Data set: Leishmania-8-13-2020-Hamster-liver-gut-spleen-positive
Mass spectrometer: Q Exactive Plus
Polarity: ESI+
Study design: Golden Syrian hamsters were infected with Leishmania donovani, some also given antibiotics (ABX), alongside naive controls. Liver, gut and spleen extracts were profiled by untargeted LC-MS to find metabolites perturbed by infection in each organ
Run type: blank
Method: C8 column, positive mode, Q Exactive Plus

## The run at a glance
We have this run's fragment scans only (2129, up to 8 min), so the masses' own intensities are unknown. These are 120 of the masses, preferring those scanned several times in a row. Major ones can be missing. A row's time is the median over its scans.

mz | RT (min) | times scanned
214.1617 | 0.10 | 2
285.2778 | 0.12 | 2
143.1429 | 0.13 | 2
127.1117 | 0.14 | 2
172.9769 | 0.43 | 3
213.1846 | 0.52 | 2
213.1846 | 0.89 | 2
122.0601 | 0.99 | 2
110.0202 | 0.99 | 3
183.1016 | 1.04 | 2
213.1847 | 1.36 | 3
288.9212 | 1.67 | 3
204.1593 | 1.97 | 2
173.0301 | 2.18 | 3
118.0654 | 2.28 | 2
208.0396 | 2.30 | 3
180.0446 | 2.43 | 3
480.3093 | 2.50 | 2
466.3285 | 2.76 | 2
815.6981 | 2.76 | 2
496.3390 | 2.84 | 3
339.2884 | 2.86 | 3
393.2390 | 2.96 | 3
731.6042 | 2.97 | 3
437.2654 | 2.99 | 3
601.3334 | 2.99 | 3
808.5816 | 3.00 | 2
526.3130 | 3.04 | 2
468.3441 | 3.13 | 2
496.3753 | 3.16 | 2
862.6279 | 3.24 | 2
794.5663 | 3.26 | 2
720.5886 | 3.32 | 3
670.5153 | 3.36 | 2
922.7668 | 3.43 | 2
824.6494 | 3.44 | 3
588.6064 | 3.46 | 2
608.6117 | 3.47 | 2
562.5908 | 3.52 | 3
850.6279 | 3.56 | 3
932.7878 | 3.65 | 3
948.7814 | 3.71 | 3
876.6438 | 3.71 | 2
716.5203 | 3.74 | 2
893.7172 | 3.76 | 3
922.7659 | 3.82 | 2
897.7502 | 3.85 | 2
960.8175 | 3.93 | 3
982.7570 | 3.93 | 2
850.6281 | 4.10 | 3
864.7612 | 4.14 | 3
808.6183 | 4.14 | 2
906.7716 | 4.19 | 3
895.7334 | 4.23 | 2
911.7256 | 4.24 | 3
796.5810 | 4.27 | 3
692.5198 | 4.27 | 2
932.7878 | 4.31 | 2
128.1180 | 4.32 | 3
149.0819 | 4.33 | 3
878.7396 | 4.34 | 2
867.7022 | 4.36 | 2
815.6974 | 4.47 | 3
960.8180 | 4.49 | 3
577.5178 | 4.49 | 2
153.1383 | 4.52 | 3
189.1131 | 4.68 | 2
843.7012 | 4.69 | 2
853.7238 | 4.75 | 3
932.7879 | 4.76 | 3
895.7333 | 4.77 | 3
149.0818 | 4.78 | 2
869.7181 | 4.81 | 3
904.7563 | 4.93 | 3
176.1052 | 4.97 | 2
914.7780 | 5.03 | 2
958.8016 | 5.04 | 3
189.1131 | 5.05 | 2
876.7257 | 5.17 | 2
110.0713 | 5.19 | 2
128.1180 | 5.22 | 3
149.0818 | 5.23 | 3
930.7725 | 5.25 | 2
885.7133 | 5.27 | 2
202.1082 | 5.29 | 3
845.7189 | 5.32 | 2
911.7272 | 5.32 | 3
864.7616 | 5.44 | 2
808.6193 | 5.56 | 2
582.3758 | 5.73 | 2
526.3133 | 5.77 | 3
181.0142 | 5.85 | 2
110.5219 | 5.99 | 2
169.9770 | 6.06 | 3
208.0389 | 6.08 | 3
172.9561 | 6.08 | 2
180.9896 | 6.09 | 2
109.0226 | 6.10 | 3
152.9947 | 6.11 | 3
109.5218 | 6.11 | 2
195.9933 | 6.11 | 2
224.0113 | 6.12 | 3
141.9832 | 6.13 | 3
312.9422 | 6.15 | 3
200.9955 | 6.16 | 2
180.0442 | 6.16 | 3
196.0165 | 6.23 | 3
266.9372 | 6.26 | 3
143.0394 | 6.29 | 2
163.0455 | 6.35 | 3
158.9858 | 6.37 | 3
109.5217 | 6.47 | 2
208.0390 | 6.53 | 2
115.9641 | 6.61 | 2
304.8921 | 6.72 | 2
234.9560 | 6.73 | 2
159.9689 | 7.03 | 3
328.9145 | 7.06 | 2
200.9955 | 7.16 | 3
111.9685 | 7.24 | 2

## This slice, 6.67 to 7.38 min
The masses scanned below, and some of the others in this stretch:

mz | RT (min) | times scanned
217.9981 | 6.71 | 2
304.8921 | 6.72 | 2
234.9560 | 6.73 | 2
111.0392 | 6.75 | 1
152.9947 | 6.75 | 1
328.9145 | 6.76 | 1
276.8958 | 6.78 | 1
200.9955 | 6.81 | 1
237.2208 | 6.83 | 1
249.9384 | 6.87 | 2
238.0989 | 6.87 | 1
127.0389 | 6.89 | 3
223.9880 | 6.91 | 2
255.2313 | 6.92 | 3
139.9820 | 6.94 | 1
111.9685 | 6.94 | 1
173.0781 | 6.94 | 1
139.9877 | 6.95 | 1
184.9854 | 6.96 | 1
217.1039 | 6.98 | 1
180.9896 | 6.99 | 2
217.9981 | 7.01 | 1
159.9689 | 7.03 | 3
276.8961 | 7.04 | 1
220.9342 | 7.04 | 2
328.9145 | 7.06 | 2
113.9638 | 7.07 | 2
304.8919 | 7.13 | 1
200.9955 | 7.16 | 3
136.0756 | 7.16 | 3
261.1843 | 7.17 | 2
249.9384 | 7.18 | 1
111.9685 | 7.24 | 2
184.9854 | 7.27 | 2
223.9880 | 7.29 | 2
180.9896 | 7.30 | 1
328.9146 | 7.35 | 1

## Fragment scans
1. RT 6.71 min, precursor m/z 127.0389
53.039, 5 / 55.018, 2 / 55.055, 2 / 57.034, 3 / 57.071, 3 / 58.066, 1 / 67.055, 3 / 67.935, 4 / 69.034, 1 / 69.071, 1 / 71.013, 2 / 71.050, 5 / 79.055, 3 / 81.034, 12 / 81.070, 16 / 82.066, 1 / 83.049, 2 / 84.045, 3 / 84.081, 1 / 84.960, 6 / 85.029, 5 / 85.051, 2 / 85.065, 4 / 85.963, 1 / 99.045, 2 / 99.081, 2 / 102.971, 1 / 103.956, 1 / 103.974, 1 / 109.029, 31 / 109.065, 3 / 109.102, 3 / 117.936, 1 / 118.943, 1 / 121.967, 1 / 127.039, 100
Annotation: Composition C6H7O3+; not identified further. (p = 1.00).
Annotated peaks:
- 127.039 = C6H7O3+ (precursor)
- 109.029 = C6H5O2+ (H2O lost)
- 99.045 = C5H7O2+ (CO lost)
- 85.029 = C4H5O2+ (C2H2O lost)
- 83.049 = C5H7O+ (CO2 lost)
- 81.034 = C5H5O+ (CH2O2 lost)
- 71.050 = C4H7O+ (C2O2 lost)
- 71.013 = C3H3O2+ (C3H4O lost)
- 57.034 = C3H5O+ (C3H2O2 lost)
- 55.055 = C4H7+ (C2O3 lost)
- 55.018 = C3H3O+ (C3H4O2 lost)
- 53.039 = C4H5+ (C2H2O3 lost)

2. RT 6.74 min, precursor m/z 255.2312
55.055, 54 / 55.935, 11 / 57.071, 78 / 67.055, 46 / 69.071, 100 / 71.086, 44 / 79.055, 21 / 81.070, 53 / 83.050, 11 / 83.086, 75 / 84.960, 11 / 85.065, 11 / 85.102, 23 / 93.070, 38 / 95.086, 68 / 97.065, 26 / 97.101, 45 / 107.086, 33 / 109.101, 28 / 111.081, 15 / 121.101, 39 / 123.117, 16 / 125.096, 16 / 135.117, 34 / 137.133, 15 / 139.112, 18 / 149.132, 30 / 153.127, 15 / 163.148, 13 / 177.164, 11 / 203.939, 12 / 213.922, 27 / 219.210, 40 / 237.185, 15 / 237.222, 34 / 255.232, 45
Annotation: Composition C16H31O2+; not identified further. (p = 1.00). Class: Fatty Acyls.
Annotated peaks:
- 255.232 = C16H31O2+ (precursor)
- 237.222 = C16H29O+ (H2O lost)
- 177.164 = C13H21+
- 153.127 = C10H17O+
- 139.112 = C9H15O+
- 137.133 = C10H17+
- 135.117 = C10H15+
- 125.096 = C8H13O+
- 123.117 = C9H15+
- 121.101 = C9H13+
- 111.081 = C7H11O+
- 109.101 = C8H13+
- 107.086 = C8H11+
- 97.101 = C7H13+
- 97.065 = C6H9O+
- 95.086 = C7H11+
- 93.070 = C7H9+
- 85.102 = C6H13+
- 85.065 = C5H9O+
- 83.086 = C6H11+
- 83.050 = C5H7O+
- 81.070 = C6H9+
- 79.055 = C6H7+
- 71.086 = C5H11+
- 69.071 = C5H9+
- 67.055 = C5H7+
- 57.071 = C4H9+
- 55.055 = C4H7+

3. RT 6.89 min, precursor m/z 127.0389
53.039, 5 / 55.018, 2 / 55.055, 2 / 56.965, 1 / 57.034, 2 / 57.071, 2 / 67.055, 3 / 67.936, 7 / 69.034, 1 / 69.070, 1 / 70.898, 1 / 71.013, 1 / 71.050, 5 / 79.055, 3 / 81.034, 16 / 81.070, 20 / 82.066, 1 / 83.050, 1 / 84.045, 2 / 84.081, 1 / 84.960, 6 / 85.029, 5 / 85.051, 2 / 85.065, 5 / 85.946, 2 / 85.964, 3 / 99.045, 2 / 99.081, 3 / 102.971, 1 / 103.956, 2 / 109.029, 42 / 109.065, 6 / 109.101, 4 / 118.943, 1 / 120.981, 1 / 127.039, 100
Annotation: Composition C6H7O3+; not identified further. (p = 1.00).
Annotated peaks:
- 127.039 = C6H7O3+ (precursor)
- 109.029 = C6H5O2+ (H2O lost)
- 99.045 = C5H7O2+ (CO lost)
- 85.029 = C4H5O2+ (C2H2O lost)
- 81.034 = C5H5O+ (CH2O2 lost)
- 71.050 = C4H7O+ (C2O2 lost)
- 57.034 = C3H5O+ (C3H2O2 lost)
- 55.018 = C3H3O+ (C3H4O2 lost)
- 53.039 = C4H5+ (C2H2O3 lost)

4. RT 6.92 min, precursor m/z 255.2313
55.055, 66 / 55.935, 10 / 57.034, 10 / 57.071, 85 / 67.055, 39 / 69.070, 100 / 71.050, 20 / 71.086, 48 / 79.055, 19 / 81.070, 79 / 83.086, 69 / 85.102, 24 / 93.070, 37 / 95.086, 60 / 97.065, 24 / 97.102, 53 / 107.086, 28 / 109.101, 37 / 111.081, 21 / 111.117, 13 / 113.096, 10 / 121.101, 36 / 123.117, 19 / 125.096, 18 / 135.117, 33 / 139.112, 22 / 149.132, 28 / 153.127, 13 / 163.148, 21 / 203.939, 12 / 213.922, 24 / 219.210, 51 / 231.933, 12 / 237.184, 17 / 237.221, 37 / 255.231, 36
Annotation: Composition C16H31O2+; not identified further. (p = 1.00).
Annotated peaks:
- 255.231 = C16H31O2+ (precursor)
- 237.221 = C16H29O+ (H2O lost)
- 153.127 = C10H17O+
- 139.112 = C9H15O+
- 135.117 = C10H15+
- 125.096 = C8H13O+
- 123.117 = C9H15+
- 121.101 = C9H13+
- 113.096 = C7H13O+
- 111.117 = C8H15+
- 111.081 = C7H11O+
- 109.101 = C8H13+
- 107.086 = C8H11+
- 97.102 = C7H13+
- 97.065 = C6H9O+
- 95.086 = C7H11+
- 93.070 = C7H9+
- 85.102 = C6H13+
- 83.086 = C6H11+
- 81.070 = C6H9+
- 79.055 = C6H7+
- 71.086 = C5H11+
- 71.050 = C4H7O+
- 69.070 = C5H9+
- 67.055 = C5H7+
- 57.071 = C4H9+
- 57.034 = C3H5O+
- 55.055 = C4H7+

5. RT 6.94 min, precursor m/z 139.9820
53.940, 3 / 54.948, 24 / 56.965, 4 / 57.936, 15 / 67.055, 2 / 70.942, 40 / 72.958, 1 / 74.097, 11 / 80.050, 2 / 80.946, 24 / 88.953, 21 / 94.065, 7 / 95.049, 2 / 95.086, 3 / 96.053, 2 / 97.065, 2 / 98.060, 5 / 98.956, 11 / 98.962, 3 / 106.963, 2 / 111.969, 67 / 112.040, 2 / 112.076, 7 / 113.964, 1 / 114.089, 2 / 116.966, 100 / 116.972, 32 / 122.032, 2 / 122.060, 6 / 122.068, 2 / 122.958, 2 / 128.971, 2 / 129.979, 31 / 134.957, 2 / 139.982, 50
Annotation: Likely inorganic or metal-containing ion. (p = 0.80)

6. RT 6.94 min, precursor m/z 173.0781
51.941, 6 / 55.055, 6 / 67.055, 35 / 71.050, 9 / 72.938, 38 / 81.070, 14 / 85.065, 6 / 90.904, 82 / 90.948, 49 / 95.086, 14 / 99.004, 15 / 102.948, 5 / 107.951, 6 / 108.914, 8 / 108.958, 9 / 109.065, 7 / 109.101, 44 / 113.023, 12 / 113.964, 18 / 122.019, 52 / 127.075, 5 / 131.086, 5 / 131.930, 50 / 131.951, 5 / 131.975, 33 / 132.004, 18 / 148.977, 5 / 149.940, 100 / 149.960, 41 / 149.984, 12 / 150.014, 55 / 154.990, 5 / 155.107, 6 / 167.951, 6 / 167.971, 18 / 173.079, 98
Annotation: Best ion formula, uncertain: C6H14NaO4+. This spectrum alone may not be enough to confirm it. Some main peaks are unassigned, so the spectrum may be mixed.

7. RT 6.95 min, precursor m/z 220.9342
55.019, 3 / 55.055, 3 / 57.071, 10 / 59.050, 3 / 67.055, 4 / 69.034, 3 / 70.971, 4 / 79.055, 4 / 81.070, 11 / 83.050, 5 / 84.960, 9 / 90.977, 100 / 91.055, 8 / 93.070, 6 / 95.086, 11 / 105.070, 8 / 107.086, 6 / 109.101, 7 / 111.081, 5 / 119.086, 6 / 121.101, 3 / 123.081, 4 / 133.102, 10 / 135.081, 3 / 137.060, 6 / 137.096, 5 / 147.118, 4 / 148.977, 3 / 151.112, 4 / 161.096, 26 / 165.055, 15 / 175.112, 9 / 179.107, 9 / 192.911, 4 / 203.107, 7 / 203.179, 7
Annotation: Likely inorganic or metal-containing ion. This scan alone may not settle the call. (p = 0.78)

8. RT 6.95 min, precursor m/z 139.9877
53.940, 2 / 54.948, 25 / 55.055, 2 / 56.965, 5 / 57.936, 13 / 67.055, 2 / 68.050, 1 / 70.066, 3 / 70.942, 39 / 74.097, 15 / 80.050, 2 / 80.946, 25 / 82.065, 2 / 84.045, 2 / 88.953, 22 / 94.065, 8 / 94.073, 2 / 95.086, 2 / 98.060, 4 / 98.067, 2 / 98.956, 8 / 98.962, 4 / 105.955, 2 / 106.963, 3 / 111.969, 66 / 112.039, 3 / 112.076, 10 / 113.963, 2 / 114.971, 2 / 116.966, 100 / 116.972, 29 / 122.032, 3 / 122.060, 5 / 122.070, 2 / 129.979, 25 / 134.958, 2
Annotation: Likely inorganic or metal-containing ion. (p = 0.80)

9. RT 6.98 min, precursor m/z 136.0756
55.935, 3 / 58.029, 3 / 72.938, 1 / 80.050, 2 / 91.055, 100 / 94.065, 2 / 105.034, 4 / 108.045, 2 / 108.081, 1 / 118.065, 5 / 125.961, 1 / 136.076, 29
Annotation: Composition C8H10NO+; not identified further. (p = 1.00). Class: Benzene and substituted derivatives.
Annotated peaks:
- 136.076 = C8H10NO+ (precursor)
- 118.065 = C8H8N+ (H2O lost)
- 91.055 = C7H7+ (CH3NO lost)

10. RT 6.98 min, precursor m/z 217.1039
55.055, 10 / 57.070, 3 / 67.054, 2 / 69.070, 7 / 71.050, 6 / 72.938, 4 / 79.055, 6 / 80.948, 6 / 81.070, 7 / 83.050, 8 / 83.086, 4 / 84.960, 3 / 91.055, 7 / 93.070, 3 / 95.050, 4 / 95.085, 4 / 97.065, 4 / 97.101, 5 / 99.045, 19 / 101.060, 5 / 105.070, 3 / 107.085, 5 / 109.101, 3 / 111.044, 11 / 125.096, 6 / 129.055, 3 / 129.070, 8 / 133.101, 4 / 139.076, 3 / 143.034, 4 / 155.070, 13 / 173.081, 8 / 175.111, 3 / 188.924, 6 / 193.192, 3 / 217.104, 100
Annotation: Best ion formula, uncertain: C8H18NaO5+. This spectrum alone may not be enough to confirm it. (p = 0.56).
Annotated peaks:
- 217.104 = C8H18NaO5+ (precursor)
- 139.076 = C8H11O2+
- 129.055 = C6H9O3+
- 125.096 = C8H13O+
- 111.044 = C6H7O2+
- 109.101 = C8H13+
- 107.085 = C8H11+
- 105.070 = C8H9+
- 101.060 = C5H9O2+
- 99.045 = C5H7O2+
- 97.101 = C7H13+
- 97.065 = C6H9O+
- 95.085 = C7H11+
- 95.050 = C6H7O+
- 93.070 = C7H9+
- 91.055 = C7H7+
- 83.086 = C6H11+
- 83.050 = C5H7O+
- 81.070 = C6H9+
- 79.055 = C6H7+
- 71.050 = C4H7O+
- 69.070 = C5H9+
- 67.054 = C5H7+
- 57.070 = C4H9+
- 55.055 = C4H7+

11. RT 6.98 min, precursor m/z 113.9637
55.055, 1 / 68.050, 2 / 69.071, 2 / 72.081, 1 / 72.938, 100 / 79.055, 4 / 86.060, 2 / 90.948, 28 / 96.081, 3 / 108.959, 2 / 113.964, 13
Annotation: Probably not a sample metabolite as such: iron adduct ion, FeC2H4NO+. (p = 0.97)

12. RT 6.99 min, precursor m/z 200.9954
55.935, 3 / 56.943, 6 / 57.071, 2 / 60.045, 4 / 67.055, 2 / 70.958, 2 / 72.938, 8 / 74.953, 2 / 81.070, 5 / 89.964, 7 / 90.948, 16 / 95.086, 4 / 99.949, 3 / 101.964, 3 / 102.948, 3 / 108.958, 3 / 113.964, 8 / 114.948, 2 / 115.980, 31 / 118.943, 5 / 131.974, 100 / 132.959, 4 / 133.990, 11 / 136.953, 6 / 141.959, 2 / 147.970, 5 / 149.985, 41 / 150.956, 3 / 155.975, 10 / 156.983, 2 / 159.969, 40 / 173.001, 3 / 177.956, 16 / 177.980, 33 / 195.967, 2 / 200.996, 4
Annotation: Likely inorganic or metal-containing ion. (p = 0.80)

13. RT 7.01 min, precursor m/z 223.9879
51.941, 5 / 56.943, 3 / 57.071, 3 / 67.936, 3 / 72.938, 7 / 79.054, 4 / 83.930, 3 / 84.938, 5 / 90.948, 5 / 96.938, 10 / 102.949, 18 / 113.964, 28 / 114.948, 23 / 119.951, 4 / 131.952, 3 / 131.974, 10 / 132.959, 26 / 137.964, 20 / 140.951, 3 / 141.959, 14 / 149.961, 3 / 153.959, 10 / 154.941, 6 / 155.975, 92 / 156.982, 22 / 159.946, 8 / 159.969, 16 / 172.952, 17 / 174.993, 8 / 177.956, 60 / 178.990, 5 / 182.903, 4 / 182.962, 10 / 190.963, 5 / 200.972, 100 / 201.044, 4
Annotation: Likely inorganic or metal-containing ion. (p = 0.80)

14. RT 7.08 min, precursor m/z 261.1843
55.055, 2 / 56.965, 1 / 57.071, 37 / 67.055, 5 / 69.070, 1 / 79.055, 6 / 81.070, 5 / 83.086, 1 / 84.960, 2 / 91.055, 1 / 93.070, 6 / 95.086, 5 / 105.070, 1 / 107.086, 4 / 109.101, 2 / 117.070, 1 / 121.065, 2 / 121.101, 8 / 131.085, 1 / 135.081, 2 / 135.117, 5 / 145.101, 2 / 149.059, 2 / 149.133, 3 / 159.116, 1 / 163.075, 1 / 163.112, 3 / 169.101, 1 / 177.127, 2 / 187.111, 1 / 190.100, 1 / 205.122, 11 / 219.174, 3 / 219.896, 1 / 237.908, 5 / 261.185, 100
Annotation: Composition C17H25O2+; not identified further. (p = 0.99).
Annotated peaks:
- 261.185 = C17H25O2+ (precursor)
- 219.174 = C15H23O+ (C2H2O lost)
- 205.122 = C13H17O2+ (C4H8 lost)
- 177.127 = C12H17O+ (C5H8O lost)
- 163.112 = C11H15O+ (C6H10O lost)
- 149.133 = C11H17+
- 149.059 = C9H9O2+
- 145.101 = C11H13+
- 135.117 = C10H15+
- 135.081 = C9H11O+
- 121.101 = C9H13+
- 121.065 = C8H9O+
- 109.101 = C8H13+
- 107.086 = C8H11+
- 95.086 = C7H11+
- 93.070 = C7H9+
- 81.070 = C6H9+
- 79.055 = C6H7+
- 67.055 = C5H7+
- 57.071 = C4H9+
- 55.055 = C4H7+

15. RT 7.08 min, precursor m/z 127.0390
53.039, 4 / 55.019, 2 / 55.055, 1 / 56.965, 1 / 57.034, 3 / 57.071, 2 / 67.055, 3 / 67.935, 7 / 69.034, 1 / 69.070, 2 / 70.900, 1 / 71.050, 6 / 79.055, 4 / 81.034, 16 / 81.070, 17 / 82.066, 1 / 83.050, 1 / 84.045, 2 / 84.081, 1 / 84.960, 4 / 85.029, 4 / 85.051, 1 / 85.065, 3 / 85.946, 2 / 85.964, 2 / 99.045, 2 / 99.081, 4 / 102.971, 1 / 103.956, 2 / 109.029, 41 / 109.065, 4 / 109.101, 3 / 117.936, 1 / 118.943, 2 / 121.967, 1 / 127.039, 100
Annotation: Composition C6H7O3+; not identified further. (p = 1.00).
Annotated peaks:
- 127.039 = C6H7O3+ (precursor)
- 109.029 = C6H5O2+ (H2O lost)
- 99.045 = C5H7O2+ (CO lost)
- 85.029 = C4H5O2+ (C2H2O lost)
- 81.034 = C5H5O+ (CH2O2 lost)
- 71.050 = C4H7O+ (C2O2 lost)
- 57.034 = C3H5O+ (C3H2O2 lost)
- 55.019 = C3H3O+ (C3H4O2 lost)
- 53.039 = C4H5+ (C2H2O3 lost)

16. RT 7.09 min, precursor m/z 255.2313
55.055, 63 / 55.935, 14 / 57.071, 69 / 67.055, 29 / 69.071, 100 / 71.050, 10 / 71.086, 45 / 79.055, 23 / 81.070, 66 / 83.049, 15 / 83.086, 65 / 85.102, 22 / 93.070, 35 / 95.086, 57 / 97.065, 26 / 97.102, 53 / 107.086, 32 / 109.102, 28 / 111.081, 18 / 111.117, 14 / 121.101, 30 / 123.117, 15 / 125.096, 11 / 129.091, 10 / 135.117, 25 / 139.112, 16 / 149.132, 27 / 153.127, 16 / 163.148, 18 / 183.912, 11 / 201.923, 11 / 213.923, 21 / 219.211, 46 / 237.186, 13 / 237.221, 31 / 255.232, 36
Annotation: Composition C16H31O2+; not identified further. (p = 1.00). Class: Fatty Acyls.
Annotated peaks:
- 255.232 = C16H31O2+ (precursor)
- 219.211 = C16H27+ (2 H2O lost)
- 153.127 = C10H17O+
- 139.112 = C9H15O+
- 135.117 = C10H15+
- 129.091 = C7H13O2+
- 125.096 = C8H13O+
- 123.117 = C9H15+
- 121.101 = C9H13+
- 111.117 = C8H15+
- 111.081 = C7H11O+
- 109.102 = C8H13+
- 107.086 = C8H11+
- 97.102 = C7H13+
- 97.065 = C6H9O+
- 95.086 = C7H11+
- 93.070 = C7H9+
- 85.102 = C6H13+
- 83.086 = C6H11+
- 83.049 = C5H7O+
- 81.070 = C6H9+
- 79.055 = C6H7+
- 71.086 = C5H11+
- 71.050 = C4H7O+
- 69.071 = C5H9+
- 67.055 = C5H7+
- 57.071 = C4H9+
- 55.055 = C4H7+

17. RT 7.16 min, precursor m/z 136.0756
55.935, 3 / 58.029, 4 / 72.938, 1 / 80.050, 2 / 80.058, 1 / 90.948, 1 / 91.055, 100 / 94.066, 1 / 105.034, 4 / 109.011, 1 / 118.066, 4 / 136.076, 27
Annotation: Composition C8H10NO+; not identified further. (p = 1.00).
Annotated peaks:
- 136.076 = C8H10NO+ (precursor)
- 91.055 = C7H7+ (CH3NO lost)

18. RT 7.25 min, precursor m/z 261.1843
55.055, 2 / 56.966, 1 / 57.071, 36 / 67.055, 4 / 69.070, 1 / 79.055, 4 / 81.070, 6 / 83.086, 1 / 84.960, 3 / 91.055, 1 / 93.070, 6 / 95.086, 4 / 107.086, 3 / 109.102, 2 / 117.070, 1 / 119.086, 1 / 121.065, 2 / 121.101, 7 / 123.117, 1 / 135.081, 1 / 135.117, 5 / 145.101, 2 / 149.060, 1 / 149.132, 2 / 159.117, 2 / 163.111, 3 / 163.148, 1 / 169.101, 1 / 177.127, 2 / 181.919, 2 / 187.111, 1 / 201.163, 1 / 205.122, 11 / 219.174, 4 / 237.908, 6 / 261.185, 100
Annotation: Composition C17H25O2+; not identified further. (p = 0.99).
Annotated peaks:
- 261.185 = C17H25O2+ (precursor)
- 205.122 = C13H17O2+ (C4H8 lost)
- 177.127 = C12H17O+ (C5H8O lost)
- 163.111 = C11H15O+ (C6H10O lost)
- 159.117 = C12H15+
- 149.132 = C11H17+
- 145.101 = C11H13+
- 135.117 = C10H15+
- 121.101 = C9H13+
- 121.065 = C8H9O+
- 109.102 = C8H13+
- 107.086 = C8H11+
- 95.086 = C7H11+
- 93.070 = C7H9+
- 81.070 = C6H9+
- 79.055 = C6H7+
- 67.055 = C5H7+
- 57.071 = C4H9+
- 55.055 = C4H7+

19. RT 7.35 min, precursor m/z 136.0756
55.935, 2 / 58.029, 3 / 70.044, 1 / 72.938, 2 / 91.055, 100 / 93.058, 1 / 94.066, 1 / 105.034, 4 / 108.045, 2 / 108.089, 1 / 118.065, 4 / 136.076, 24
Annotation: Composition C8H10NO+; not identified further. (p = 1.00). Class: Benzene and substituted derivatives.
Annotated peaks:
- 136.076 = C8H10NO+ (precursor)
- 118.065 = C8H8N+ (H2O lost)
- 105.034 = C7H5O+ (CH5N lost)
- 91.055 = C7H7+ (CH3NO lost)

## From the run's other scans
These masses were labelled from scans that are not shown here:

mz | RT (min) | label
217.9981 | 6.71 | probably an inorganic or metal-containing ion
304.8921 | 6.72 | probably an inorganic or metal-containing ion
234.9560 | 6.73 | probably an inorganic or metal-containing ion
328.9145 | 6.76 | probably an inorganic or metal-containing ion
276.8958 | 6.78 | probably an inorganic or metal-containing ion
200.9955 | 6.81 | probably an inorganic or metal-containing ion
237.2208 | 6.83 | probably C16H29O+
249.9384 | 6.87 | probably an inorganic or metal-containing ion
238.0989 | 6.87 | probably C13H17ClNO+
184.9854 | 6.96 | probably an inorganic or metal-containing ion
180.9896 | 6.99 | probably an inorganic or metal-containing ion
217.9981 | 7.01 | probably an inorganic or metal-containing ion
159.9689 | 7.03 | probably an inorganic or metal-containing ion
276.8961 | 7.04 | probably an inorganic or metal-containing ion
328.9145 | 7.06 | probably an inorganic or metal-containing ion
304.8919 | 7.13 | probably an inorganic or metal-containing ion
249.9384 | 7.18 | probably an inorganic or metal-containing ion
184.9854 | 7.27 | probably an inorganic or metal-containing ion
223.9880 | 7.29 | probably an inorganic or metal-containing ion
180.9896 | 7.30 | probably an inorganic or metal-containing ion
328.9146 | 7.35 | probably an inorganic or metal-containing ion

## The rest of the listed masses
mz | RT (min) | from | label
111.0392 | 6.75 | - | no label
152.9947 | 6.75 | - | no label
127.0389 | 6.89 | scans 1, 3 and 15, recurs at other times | C6H7O3+ (perhaps background, or a peak's tail)
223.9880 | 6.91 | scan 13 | probably an inorganic or metal-containing ion
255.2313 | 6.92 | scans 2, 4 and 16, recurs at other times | C16H31O2+ (perhaps background, or a peak's tail)
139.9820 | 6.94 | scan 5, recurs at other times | probably an inorganic or metal-containing ion (perhaps background, or a peak's tail)
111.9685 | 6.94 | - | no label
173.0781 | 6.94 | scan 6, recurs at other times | tentatively C6H14NaO4+ (the spectrum may be mixed) (perhaps background, or a peak's tail)
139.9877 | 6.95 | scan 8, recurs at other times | probably an inorganic or metal-containing ion (perhaps background, or a peak's tail)
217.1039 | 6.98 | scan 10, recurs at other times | tentatively C8H18NaO5+ (perhaps background, or a peak's tail)
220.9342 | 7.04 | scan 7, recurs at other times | probably an inorganic or metal-containing ion (perhaps background, or a peak's tail)
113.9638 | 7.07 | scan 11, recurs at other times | probably an iron adduct ion (perhaps background, or a peak's tail)
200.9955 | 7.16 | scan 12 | probably an inorganic or metal-containing ion
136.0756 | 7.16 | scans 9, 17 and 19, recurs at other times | C8H10NO+ (perhaps background, or a peak's tail)
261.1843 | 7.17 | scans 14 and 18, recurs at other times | C17H25O2+ (perhaps background, or a peak's tail)
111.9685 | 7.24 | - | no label